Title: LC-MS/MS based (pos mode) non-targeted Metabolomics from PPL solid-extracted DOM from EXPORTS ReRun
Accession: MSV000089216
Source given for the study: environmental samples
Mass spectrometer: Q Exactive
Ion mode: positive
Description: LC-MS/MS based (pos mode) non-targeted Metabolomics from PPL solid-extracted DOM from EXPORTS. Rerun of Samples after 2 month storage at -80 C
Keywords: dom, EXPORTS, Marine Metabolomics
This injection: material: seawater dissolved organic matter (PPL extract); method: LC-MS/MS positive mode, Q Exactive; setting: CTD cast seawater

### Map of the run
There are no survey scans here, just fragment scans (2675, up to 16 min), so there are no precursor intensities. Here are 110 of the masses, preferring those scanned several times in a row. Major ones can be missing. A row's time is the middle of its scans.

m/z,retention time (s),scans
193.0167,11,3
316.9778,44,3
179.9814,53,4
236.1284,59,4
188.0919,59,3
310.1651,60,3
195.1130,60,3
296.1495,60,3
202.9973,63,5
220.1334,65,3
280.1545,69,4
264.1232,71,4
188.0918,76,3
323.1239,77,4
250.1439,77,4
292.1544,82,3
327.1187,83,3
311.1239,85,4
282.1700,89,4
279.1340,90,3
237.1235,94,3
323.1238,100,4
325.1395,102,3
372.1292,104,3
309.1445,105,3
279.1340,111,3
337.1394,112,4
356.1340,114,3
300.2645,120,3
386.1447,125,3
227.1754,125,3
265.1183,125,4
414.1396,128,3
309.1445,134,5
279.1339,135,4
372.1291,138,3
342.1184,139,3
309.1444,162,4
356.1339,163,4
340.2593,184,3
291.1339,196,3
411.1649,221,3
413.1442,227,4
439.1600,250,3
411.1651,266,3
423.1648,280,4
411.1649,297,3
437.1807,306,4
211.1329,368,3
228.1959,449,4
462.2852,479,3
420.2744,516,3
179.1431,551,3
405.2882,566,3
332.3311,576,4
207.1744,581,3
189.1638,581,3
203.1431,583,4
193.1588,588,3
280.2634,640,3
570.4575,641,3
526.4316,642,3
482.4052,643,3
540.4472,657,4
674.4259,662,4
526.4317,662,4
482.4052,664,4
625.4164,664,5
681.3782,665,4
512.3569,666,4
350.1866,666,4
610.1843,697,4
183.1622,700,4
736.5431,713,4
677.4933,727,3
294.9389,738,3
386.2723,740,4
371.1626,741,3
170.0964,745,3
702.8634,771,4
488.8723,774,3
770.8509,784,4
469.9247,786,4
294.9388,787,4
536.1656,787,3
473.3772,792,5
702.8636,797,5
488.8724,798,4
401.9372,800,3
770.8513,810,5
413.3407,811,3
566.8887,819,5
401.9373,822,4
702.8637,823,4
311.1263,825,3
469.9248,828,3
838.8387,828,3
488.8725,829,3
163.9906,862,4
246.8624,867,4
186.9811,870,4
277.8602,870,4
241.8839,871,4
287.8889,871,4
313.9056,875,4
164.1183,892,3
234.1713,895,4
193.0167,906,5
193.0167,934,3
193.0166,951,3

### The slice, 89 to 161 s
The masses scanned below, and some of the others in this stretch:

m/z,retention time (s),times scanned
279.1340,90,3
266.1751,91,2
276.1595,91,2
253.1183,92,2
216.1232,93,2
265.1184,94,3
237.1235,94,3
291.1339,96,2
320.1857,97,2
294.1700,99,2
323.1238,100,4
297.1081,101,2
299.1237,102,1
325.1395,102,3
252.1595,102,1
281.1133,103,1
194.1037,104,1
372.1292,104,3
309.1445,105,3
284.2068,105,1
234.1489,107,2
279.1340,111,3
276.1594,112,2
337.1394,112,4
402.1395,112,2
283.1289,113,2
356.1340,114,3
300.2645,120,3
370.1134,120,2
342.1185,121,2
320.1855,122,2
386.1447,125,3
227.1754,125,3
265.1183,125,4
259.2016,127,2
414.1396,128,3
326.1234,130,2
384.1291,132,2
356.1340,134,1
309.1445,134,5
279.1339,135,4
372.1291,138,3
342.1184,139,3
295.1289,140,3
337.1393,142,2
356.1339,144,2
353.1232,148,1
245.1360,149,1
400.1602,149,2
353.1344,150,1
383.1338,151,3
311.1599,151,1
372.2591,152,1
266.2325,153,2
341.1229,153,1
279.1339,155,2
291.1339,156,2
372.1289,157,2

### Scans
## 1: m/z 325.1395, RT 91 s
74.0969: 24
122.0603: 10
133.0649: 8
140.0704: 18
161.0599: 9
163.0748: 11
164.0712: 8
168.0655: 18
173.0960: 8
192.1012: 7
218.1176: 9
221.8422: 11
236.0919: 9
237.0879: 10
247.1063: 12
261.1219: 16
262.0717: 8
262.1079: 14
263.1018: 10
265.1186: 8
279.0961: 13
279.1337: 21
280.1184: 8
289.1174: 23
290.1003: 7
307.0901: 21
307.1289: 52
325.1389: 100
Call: C15H21N2O6+; most likely C15H20N2O6 as [M+H]+. No structure assigned.
Peak formulas, by exact mass:
- 325.1389: C15H21N2O6+ (precursor)
- 307.1289: C15H19N2O5+ (H2O lost)
- 280.1184: C14H18NO5+ (CH3NO lost)
- 279.1337: C14H19N2O4+ (CH2O2 lost)
- 265.1186: C13H17N2O4+ (C2H4O2 lost)
- 262.1079: C14H16NO4+ (CH5NO2 lost)
- 262.0717: C13H12NO5+
- 237.0879: C11H13N2O4+ (C4H8O2 lost)
- 236.0919: C12H14NO4+ (C3H7NO2 lost)
- 218.1176: C13H16NO2+ (C2H5NO4 lost)
- 173.0960: C12H13O+ (C3H8N2O5 lost)
- 168.0655: C8H10NO3+ (C7H11NO3 lost)
- 164.0712: C9H10NO2+ (C6H11NO4 lost)
- 163.0748: C10H11O2+ (C5H10N2O4 lost)
- 161.0599: C10H9O2+ (C5H12N2O4 lost)
- 140.0704: C7H10NO2+ (C8H11NO4 lost)
- 133.0649: C9H9O+ (C6H12N2O5 lost)
- 122.0603: C7H8NO+
- 74.0969: C4H12N+

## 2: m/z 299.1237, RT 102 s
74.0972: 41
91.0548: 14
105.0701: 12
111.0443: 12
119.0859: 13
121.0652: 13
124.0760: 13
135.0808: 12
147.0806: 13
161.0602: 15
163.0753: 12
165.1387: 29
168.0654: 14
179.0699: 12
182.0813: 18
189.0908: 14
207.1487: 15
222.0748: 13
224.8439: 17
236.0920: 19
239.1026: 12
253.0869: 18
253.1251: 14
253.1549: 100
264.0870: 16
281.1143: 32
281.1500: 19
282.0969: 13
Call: Ion formula probably C13H19N2O6+. A better scan would help confirm this.
Peak formulas, by exact mass:
- 282.0969: C13H16NO6+ (NH3 lost)
- 281.1143: C13H17N2O5+ (H2O lost)
- 264.0870: C13H14NO5+ (H2O + NH3 lost)
- 239.1026: C11H15N2O4+ (C2H4O2 lost)
- 236.0920: C12H14NO4+ (CH5NO2 lost)
- 189.0908: C12H13O2+ (CH6N2O4 lost)
- 182.0813: C9H12NO3+ (C4H7NO3 lost)
- 179.0699: C10H11O3+ (C3H8N2O3 lost)
- 168.0654: C8H10NO3+ (C5H9NO3 lost)
- 165.1387: C10H17N2+ (C3H2O6 lost)
- 163.0753: C10H11O2+ (C3H8N2O4 lost)
- 161.0602: C10H9O2+ (C3H10N2O4 lost)
- 147.0806: C10H11O+ (C3H8N2O5 lost)
- 135.0808: C9H11O+ (C4H8N2O5 lost)
- 124.0760: C7H10NO+ (C6H9NO5 lost)
- 121.0652: C8H9O+ (C5H10N2O5 lost)
- 119.0859: C9H11+ (C4H8N2O6 lost)
- 111.0443: C6H7O2+ (C7H12N2O4 lost)
- 105.0701: C8H9+ (C5H10N2O6 lost)
- 91.0548: C7H7+
- 74.0972: C4H12N+

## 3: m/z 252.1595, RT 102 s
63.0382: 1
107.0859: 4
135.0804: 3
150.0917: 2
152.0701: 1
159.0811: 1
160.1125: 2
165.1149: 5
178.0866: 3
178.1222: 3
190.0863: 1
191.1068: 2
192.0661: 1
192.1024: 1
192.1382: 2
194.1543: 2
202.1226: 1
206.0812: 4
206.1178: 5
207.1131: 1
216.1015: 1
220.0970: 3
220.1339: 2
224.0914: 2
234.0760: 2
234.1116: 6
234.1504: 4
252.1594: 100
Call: C14H22NO3+; most likely C14H21NO3 as [M+H]+. No structure assigned.
Peak formulas, by exact mass:
- 252.1594: C14H22NO3+ (precursor)
- 220.1339: C13H18NO2+ (CH4O lost)
- 206.1178: C12H16NO2+ (C2H6O lost)
- 202.1226: C13H16NO+
- 194.1543: C12H20NO+ (C2H2O2 lost)
- 192.1382: C12H18NO+ (C2H4O2 lost)
- 192.1024: C11H14NO2+ (C3H8O lost)
- 191.1068: C12H15O2+ (C2H7NO lost)
- 190.0863: C11H12NO2+
- 178.1222: C11H16NO+ (C3H6O2 lost)
- 178.0866: C10H12NO2+ (C4H10O lost)
- 165.1149: C10H15NO+•
- 160.1125: C11H14N+ (C3H8O3 lost)
- 159.0811: C11H11O+
- 152.0701: C8H10NO2+ (C6H12O lost)
- 150.0917: C9H12NO+ (C5H10O2 lost)
- 135.0804: C9H11O+ (C5H11NO2 lost)
- 107.0859: C8H11+ (C6H11NO3 lost)

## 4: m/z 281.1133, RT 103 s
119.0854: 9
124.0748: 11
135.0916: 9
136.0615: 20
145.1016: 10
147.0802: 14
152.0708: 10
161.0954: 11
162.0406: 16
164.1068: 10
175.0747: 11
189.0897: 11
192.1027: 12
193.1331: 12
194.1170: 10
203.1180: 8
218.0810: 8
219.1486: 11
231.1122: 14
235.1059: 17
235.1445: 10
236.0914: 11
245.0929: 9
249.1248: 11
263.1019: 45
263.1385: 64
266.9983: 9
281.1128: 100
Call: Composition C13H17N2O5+; not identified further. A better scan would help confirm this.

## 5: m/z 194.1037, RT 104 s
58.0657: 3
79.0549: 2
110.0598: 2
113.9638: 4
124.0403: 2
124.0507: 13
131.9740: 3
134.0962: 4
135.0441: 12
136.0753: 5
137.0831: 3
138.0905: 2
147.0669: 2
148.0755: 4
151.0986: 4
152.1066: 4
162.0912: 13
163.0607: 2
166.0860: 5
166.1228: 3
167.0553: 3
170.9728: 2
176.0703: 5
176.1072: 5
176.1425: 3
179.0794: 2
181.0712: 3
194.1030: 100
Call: C8H12N5O+; most likely C8H11N5O as [M+H]+. No structure assigned.

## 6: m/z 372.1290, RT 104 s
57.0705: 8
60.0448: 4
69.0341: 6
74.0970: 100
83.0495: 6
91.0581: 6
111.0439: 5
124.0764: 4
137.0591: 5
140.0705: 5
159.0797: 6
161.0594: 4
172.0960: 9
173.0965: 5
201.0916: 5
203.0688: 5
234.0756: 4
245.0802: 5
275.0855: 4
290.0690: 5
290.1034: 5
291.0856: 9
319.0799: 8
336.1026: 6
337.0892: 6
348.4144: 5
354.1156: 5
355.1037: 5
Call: Ion formula probably C16H22NO9+.
Peak formulas, by exact mass:
- 355.1037: C16H19O9+ (NH3 lost)
- 290.1034: C15H16NO5+
- 201.0916: C13H13O2+ (C3H9NO7 lost)
- 161.0594: C10H9O2+
- 140.0705: C7H10NO2+
- 137.0591: C8H9O2+
- 124.0764: C7H10NO+
- 111.0439: C6H7O2+
- 83.0495: C5H7O+
- 74.0970: C4H12N+
- 69.0341: C4H5O+
- 60.0448: C2H6NO+
- 57.0705: C4H9+

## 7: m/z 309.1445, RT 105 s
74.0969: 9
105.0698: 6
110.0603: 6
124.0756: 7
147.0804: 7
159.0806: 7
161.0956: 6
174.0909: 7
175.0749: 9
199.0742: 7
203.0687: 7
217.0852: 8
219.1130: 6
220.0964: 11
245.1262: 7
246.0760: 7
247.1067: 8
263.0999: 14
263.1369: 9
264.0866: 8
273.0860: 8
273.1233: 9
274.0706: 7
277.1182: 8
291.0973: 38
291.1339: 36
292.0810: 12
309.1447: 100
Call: Composition C15H21N2O5+; not identified further.
Peak formulas, by exact mass:
- 309.1447: C15H21N2O5+ (precursor)
- 291.1339: C15H19N2O4+ (H2O lost)
- 277.1182: C14H17N2O4+ (CH4O lost)
- 273.1233: C15H17N2O3+ (2 H2O lost)
- 264.0866: C13H14NO5+ (C2H7N lost)
- 246.0760: C13H12NO4+
- 220.0964: C12H14NO3+ (C3H7NO2 lost)
- 219.1130: C12H15N2O2+ (C3H6O3 lost)
- 175.0749: C11H11O2+ (C4H10N2O3 lost)
- 174.0909: C11H12NO+ (C4H9NO4 lost)
- 161.0956: C11H13O+ (C4H8N2O4 lost)
- 159.0806: C11H11O+ (C4H10N2O4 lost)
- 147.0804: C10H11O+ (C5H10N2O4 lost)
- 124.0756: C7H10NO+ (C8H11NO4 lost)
- 110.0603: C6H8NO+ (C9H13NO4 lost)
- 105.0698: C8H9+
- 74.0969: C4H12N+

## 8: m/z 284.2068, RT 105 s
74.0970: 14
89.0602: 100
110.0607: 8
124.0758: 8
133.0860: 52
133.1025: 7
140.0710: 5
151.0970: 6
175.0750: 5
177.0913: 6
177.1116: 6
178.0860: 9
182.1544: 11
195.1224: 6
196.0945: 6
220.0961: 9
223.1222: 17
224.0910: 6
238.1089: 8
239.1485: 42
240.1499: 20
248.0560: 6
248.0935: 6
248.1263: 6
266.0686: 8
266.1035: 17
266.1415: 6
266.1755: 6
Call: C12H30NO6+; most likely C12H26O6 as [M+NH4]+. No structure assigned. A better scan would help confirm this.
Peak formulas, by exact mass:
- 239.1485: C10H23O6+ (C2H7N lost)
- 195.1224: C8H19O5+ (C4H11NO lost)
- 182.1544: C11H20NO+
- 151.0970: C6H15O4+ (C6H15NO2 lost)
- 133.0860: C6H13O3+
- 89.0602: C4H9O2+

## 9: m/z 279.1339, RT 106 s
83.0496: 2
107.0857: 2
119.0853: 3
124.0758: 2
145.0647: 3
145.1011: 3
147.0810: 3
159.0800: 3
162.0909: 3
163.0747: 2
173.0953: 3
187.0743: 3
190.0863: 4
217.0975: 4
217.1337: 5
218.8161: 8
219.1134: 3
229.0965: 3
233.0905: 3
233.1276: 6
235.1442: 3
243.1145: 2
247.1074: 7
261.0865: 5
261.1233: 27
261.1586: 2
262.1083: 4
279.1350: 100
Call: Ion formula probably C14H19N2O4+.
Peak formulas, by exact mass:
- 279.1350: C14H19N2O4+ (precursor)
- 262.1083: C14H16NO4+ (NH3 lost)
- 261.1233: C14H17N2O3+ (H2O lost)
- 247.1074: C13H15N2O3+ (CH4O lost)
- 235.1442: C13H19N2O2+ (CO2 lost)
- 219.1134: C12H15N2O2+ (C2H4O2 lost)
- 217.1337: C13H17N2O+ (CH2O3 lost)
- 217.0975: C12H13N2O2+ (C2H6O2 lost)
- 190.0863: C11H12NO2+ (C3H7NO2 lost)
- 162.0909: C10H12NO+ (C4H7NO3 lost)
- 159.0800: C11H11O+ (C3H8N2O3 lost)
- 147.0810: C10H11O+ (C4H8N2O3 lost)
- 145.1011: C11H13+ (C3H6N2O4 lost)
- 145.0647: C10H9O+ (C4H10N2O3 lost)
- 124.0758: C7H10NO+ (C7H9NO3 lost)
- 119.0853: C9H11+ (C5H8N2O4 lost)
- 107.0857: C8H11+ (C6H8N2O4 lost)
- 83.0496: C5H7O+ (C9H12N2O3 lost)

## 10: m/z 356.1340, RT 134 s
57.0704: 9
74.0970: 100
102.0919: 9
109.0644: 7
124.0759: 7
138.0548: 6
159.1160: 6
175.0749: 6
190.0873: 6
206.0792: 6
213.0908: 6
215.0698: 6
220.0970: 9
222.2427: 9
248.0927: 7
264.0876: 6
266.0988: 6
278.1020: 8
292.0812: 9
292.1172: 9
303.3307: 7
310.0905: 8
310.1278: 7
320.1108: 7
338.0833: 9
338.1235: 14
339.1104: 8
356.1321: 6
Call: Composition C16H22NO8+; not identified further.
Peak formulas, by exact mass:
- 356.1321: C16H22NO8+ (precursor)
- 338.1235: C16H20NO7+ (H2O lost)
- 292.0812: C14H14NO6+
- 278.1020: C14H16NO5+ (C2H6O3 lost)
- 264.0876: C13H14NO5+ (C3H8O3 lost)
- 248.0927: C13H14NO4+ (C3H8O4 lost)
- 220.0970: C12H14NO3+ (C4H8O5 lost)
- 215.0698: C13H11O3+
- 213.0908: C14H13O2+
- 190.0873: C11H12NO2+ (C5H10O6 lost)
- 175.0749: C11H11O2+ (C5H11NO6 lost)
- 138.0548: C7H8NO2+
- 124.0759: C7H10NO+
- 109.0644: C7H9O+
- 102.0919: C5H12NO+
- 74.0970: C4H12N+
- 57.0704: C4H9+

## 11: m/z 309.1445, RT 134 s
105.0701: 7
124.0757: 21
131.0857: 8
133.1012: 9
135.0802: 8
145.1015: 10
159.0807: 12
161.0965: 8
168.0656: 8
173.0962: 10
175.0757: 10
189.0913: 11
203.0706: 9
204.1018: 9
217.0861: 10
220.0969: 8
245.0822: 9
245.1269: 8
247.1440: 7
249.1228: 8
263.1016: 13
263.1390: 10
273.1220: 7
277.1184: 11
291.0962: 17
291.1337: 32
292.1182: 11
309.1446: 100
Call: Composition C15H21N2O5+; not identified further.
Peak formulas, by exact mass:
- 309.1446: C15H21N2O5+ (precursor)
- 292.1182: C15H18NO5+ (NH3 lost)
- 291.1337: C15H19N2O4+ (H2O lost)
- 277.1184: C14H17N2O4+ (CH4O lost)
- 263.1390: C14H19N2O3+ (CH2O2 lost)
- 247.1440: C14H19N2O2+ (CH2O3 lost)
- 245.0822: C14H13O4+
- 220.0969: C12H14NO3+ (C3H7NO2 lost)
- 217.0861: C13H13O3+ (C2H8N2O2 lost)
- 204.1018: C12H14NO2+ (C3H7NO3 lost)
- 203.0706: C12H11O3+ (C3H10N2O2 lost)
- 189.0913: C12H13O2+ (C3H8N2O3 lost)
- 175.0757: C11H11O2+ (C4H10N2O3 lost)
- 173.0962: C12H13O+ (C3H8N2O4 lost)
- 168.0656: C8H10NO3+ (C7H11NO2 lost)
- 161.0965: C11H13O+ (C4H8N2O4 lost)
- 159.0807: C11H11O+ (C4H10N2O4 lost)
- 145.1015: C11H13+ (C4H8N2O5 lost)
- 135.0802: C9H11O+ (C6H10N2O4 lost)
- 133.1012: C10H13+ (C5H8N2O5 lost)
- 131.0857: C10H11+ (C5H10N2O5 lost)
- 124.0757: C7H10NO+ (C8H11NO4 lost)
- 105.0701: C8H9+

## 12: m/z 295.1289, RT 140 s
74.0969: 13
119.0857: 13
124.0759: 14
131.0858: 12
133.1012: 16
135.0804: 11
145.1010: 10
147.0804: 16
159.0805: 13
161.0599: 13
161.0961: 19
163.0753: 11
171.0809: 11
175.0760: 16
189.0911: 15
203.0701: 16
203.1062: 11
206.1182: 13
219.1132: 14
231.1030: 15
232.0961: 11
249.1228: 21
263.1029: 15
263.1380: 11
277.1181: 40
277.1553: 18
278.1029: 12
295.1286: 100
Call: Composition C14H19N2O5+; not identified further.
Peak formulas, by exact mass:
- 295.1286: C14H19N2O5+ (precursor)
- 278.1029: C14H16NO5+ (NH3 lost)
- 277.1181: C14H17N2O4+ (H2O lost)
- 263.1029: C13H15N2O4+ (CH4O lost)
- 219.1132: C12H15N2O2+ (C2H4O3 lost)
- 206.1182: C12H16NO2+ (C2H3NO3 lost)
- 203.1062: C13H15O2+ (CH4N2O3 lost)
- 203.0701: C12H11O3+ (C2H8N2O2 lost)
- 189.0911: C12H13O2+ (C2H6N2O3 lost)
- 175.0760: C11H11O2+ (C3H8N2O3 lost)
- 171.0809: C12H11O+ (C2H8N2O4 lost)
- 163.0753: C10H11O2+ (C4H8N2O3 lost)
- 161.0961: C11H13O+ (C3H6N2O4 lost)
- 161.0599: C10H9O2+ (C4H10N2O3 lost)
- 159.0805: C11H11O+ (C3H8N2O4 lost)
- 147.0804: C10H11O+ (C4H8N2O4 lost)
- 145.1010: C11H13+ (C3H6N2O5 lost)
- 135.0804: C9H11O+ (C5H8N2O4 lost)
- 133.1012: C10H13+ (C4H6N2O5 lost)
- 131.0858: C10H11+ (C4H8N2O5 lost)
- 124.0759: C7H10NO+ (C7H9NO4 lost)
- 119.0857: C9H11+ (C5H8N2O5 lost)
- 74.0969: C4H12N+

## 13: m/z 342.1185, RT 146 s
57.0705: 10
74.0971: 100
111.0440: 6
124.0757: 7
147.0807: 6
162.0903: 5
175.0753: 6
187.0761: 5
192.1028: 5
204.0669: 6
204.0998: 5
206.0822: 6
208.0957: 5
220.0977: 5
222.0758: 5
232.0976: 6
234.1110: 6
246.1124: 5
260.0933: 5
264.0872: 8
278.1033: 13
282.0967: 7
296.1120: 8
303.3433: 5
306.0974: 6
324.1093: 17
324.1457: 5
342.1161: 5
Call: C15H20NO8+; most likely C15H19NO8 as [M+H]+. No structure assigned.
Peak formulas, by exact mass:
- 342.1161: C15H20NO8+ (precursor)
- 324.1093: C15H18NO7+ (H2O lost)
- 306.0974: C15H16NO6+ (2 H2O lost)
- 278.1033: C14H16NO5+ (CH2O2 + H2O lost)
- 264.0872: C13H14NO5+ (C2H6O3 lost)
- 260.0933: C14H14NO4+
- 246.1124: C14H16NO3+ (CH4O5 lost)
- 232.0976: C13H14NO3+ (C2H6O5 lost)
- 222.0758: C11H12NO4+ (C4H8O4 lost)
- 220.0977: C12H14NO3+ (C3H6O5 lost)
- 206.0822: C11H12NO3+ (C4H8O5 lost)
- 204.0669: C11H10NO3+ (C4H10O5 lost)
- 192.1028: C11H14NO2+ (C4H6O6 lost)
- 187.0761: C12H11O2+ (C3H9NO6 lost)
- 175.0753: C11H11O2+ (C4H9NO6 lost)
- 147.0807: C10H11O+ (C5H9NO7 lost)
- 124.0757: C7H10NO+
- 111.0440: C6H7O2+
- 74.0971: C4H12N+
- 57.0705: C4H9+

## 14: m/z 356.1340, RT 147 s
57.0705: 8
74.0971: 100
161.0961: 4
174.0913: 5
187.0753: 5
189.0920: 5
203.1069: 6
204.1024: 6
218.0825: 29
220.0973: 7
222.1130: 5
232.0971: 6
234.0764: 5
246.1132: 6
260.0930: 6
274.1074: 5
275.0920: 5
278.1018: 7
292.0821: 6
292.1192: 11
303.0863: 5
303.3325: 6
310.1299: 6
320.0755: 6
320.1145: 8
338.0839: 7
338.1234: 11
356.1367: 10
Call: Composition C16H22NO8+; not identified further.
Peak formulas, by exact mass:
- 356.1367: C16H22NO8+ (precursor)
- 338.1234: C16H20NO7+ (H2O lost)
- 320.1145: C16H18NO6+ (2 H2O lost)
- 310.1299: C15H20NO6+ (CH2O2 lost)
- 303.0863: C16H15O6+ (2 H2O + NH3 lost)
- 292.1192: C15H18NO5+ (CH2O2 + H2O lost)
- 292.0821: C14H14NO6+
- 275.0920: C15H15O5+
- 274.1074: C15H16NO4+
- 260.0930: C14H14NO4+
- 246.1132: C14H16NO3+ (C2H6O5 lost)
- 234.0764: C12H12NO4+ (C4H10O4 lost)
- 232.0971: C13H14NO3+ (C3H8O5 lost)
- 222.1130: C12H16NO3+ (C4H6O5 lost)
- 220.0973: C12H14NO3+ (C4H8O5 lost)
- 218.0825: C12H12NO3+ (C4H10O5 lost)
- 204.1024: C12H14NO2+ (C4H8O6 lost)
- 203.1069: C13H15O2+ (C3H7NO6 lost)
- 189.0920: C12H13O2+ (C4H9NO6 lost)
- 187.0753: C12H11O2+ (C4H11NO6 lost)
- 174.0913: C11H12NO+ (C5H10O7 lost)
- 161.0961: C11H13O+ (C5H9NO7 lost)
- 74.0971: C4H12N+
- 57.0705: C4H9+

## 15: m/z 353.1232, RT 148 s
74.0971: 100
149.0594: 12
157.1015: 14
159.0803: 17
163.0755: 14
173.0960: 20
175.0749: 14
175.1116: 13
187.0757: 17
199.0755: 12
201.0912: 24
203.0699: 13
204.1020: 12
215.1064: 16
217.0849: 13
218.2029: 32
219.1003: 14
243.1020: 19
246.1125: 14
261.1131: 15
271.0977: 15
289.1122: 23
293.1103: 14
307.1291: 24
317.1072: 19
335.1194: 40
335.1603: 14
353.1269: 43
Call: Composition C17H21O8+; not identified further. A better scan would help confirm this.

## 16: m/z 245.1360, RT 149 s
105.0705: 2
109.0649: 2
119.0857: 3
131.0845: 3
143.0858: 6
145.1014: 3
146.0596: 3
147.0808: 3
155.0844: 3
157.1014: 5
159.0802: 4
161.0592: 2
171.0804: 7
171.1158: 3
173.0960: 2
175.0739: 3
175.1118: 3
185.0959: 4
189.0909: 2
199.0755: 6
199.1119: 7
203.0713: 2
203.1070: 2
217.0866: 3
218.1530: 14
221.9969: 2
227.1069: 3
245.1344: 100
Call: Fragments with one fitting formula: 157.1014 C12H13+, 145.1014 C11H13+, 143.0858 C11H11+, 119.0857 C9H11+, 105.0705 C8H9+. No confident formula. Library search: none.

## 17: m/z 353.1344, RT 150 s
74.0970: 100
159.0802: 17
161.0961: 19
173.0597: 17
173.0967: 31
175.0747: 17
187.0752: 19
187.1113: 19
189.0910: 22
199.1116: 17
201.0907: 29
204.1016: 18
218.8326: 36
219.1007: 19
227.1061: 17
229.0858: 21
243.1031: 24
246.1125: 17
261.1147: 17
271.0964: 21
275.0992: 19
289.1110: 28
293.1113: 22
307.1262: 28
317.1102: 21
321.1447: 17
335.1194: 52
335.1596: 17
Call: Fragments with one fitting formula: 161.0961 C11H13O+, 74.0970 C4H12N+. No confident formula. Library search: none.

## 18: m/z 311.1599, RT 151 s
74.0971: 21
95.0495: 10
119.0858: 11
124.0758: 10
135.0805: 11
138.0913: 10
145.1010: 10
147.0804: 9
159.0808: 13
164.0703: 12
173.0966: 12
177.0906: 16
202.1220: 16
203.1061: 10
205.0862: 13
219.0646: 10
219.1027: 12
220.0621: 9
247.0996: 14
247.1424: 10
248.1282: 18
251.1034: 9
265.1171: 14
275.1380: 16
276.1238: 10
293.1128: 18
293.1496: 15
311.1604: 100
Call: Likely calcium adduct ion: CaC9H27N4O5+.

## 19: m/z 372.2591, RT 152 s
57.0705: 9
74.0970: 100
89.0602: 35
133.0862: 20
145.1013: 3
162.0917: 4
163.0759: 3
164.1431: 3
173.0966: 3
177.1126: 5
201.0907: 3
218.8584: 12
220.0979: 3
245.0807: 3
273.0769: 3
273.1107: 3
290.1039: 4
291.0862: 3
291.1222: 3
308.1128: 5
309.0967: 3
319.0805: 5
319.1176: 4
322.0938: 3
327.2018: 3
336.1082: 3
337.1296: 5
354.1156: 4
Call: Ion formula probably C16H38NO8+.
Peak formulas, by exact mass:
- 177.1126: C8H17O4+
- 133.0862: C6H13O3+
- 89.0602: C4H9O2+
- 57.0705: C4H9+

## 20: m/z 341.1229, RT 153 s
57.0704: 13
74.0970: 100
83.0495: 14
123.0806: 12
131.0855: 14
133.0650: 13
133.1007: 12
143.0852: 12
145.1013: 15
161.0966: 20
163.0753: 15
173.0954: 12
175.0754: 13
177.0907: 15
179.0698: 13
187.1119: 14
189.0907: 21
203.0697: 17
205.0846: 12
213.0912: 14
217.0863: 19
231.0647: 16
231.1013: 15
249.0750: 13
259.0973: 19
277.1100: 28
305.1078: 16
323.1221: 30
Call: Ion formula probably C16H21O8+.
Peak formulas, by exact mass:
- 259.0973: C15H15O4+
- 231.1013: C14H15O3+ (C2H6O5 lost)
- 231.0647: C13H11O4+
- 217.0863: C13H13O3+ (C3H8O5 lost)
- 213.0912: C14H13O2+
- 189.0907: C12H13O2+ (C4H8O6 lost)
- 187.1119: C13H15O+ (C3H6O7 lost)
- 179.0698: C10H11O3+ (C6H10O5 lost)
- 177.0907: C11H13O2+ (C5H8O6 lost)
- 175.0754: C11H11O2+ (C5H10O6 lost)
- 163.0753: C10H11O2+ (C6H10O6 lost)
- 161.0966: C11H13O+ (C5H8O7 lost)
- 145.1013: C11H13+ (C5H8O8 lost)
- 143.0852: C11H11+ (C5H10O8 lost)
- 133.1007: C10H13+
- 133.0650: C9H9O+
- 131.0855: C10H11+
- 123.0806: C8H11O+
- 83.0495: C5H7O+
- 57.0704: C4H9+

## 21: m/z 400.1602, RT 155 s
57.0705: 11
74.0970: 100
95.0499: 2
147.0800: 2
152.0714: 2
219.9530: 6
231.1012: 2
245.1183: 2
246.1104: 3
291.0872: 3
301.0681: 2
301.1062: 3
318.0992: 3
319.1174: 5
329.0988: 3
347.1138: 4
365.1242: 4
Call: Ion formula probably C18H26NO9+.
Peak formulas, by exact mass:
- 365.1242: C18H21O8+ (H2O + NH3 lost)
- 347.1138: C18H19O7+ (2 H2O + NH3 lost)
- 319.1174: C17H19O6+
- 74.0970: C4H12N+
- 57.0705: C4H9+

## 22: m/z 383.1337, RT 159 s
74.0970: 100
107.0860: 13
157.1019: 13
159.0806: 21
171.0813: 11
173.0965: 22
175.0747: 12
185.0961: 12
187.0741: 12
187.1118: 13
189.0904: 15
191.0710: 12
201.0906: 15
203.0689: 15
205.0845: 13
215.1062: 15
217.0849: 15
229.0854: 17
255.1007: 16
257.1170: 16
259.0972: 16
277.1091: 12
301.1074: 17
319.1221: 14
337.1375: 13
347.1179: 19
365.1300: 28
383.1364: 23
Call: C18H23O9+; most likely C18H22O9 as [M+H]+. No structure assigned.

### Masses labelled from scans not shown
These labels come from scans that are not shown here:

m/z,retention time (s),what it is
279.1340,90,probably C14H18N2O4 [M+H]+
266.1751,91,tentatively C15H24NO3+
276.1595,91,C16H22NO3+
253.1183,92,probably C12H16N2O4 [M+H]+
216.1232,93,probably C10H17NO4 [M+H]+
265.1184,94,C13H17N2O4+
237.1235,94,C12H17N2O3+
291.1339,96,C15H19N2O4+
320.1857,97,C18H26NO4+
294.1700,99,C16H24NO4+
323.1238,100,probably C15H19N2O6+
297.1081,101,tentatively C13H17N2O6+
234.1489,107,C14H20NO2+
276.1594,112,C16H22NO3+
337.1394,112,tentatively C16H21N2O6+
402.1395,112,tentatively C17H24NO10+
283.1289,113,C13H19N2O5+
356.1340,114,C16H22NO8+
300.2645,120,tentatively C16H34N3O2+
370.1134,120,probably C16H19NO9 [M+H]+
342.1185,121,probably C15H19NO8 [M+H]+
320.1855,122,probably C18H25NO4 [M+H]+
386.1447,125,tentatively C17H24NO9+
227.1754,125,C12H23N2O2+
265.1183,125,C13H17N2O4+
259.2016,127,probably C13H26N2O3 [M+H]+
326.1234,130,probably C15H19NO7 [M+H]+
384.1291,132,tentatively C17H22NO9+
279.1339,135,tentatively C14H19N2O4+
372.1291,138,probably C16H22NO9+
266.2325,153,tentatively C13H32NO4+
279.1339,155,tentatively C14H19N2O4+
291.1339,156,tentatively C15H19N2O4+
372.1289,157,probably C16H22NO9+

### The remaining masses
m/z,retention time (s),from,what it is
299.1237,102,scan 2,tentatively C13H19N2O6+
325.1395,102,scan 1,probably C15H20N2O6 [M+H]+
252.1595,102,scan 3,probably C14H21NO3 [M+H]+
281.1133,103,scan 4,probably C13H17N2O5+
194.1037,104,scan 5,probably C8H11N5O [M+H]+
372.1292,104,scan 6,tentatively C16H22NO9+
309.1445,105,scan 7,C15H21N2O5+
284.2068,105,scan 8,probably C12H26O6 [M+NH4]+
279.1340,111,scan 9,tentatively C14H19N2O4+
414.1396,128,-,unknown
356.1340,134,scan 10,C16H22NO8+
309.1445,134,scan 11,C15H21N2O5+
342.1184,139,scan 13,probably C15H19NO8 [M+H]+
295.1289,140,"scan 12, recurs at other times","C14H19N2O5+ (perhaps background, or a peak's tail)"
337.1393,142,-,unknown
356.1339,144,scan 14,C16H22NO8+
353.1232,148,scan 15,probably C17H21O8+
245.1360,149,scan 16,unknown
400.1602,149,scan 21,tentatively C18H26NO9+
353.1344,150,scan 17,unknown
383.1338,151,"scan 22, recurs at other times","probably C18H22O9 [M+H]+ (perhaps background, or a peak's tail)"
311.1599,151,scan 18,probably a calcium adduct ion
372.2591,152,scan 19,tentatively C16H38NO8+
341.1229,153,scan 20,tentatively C16H21O8+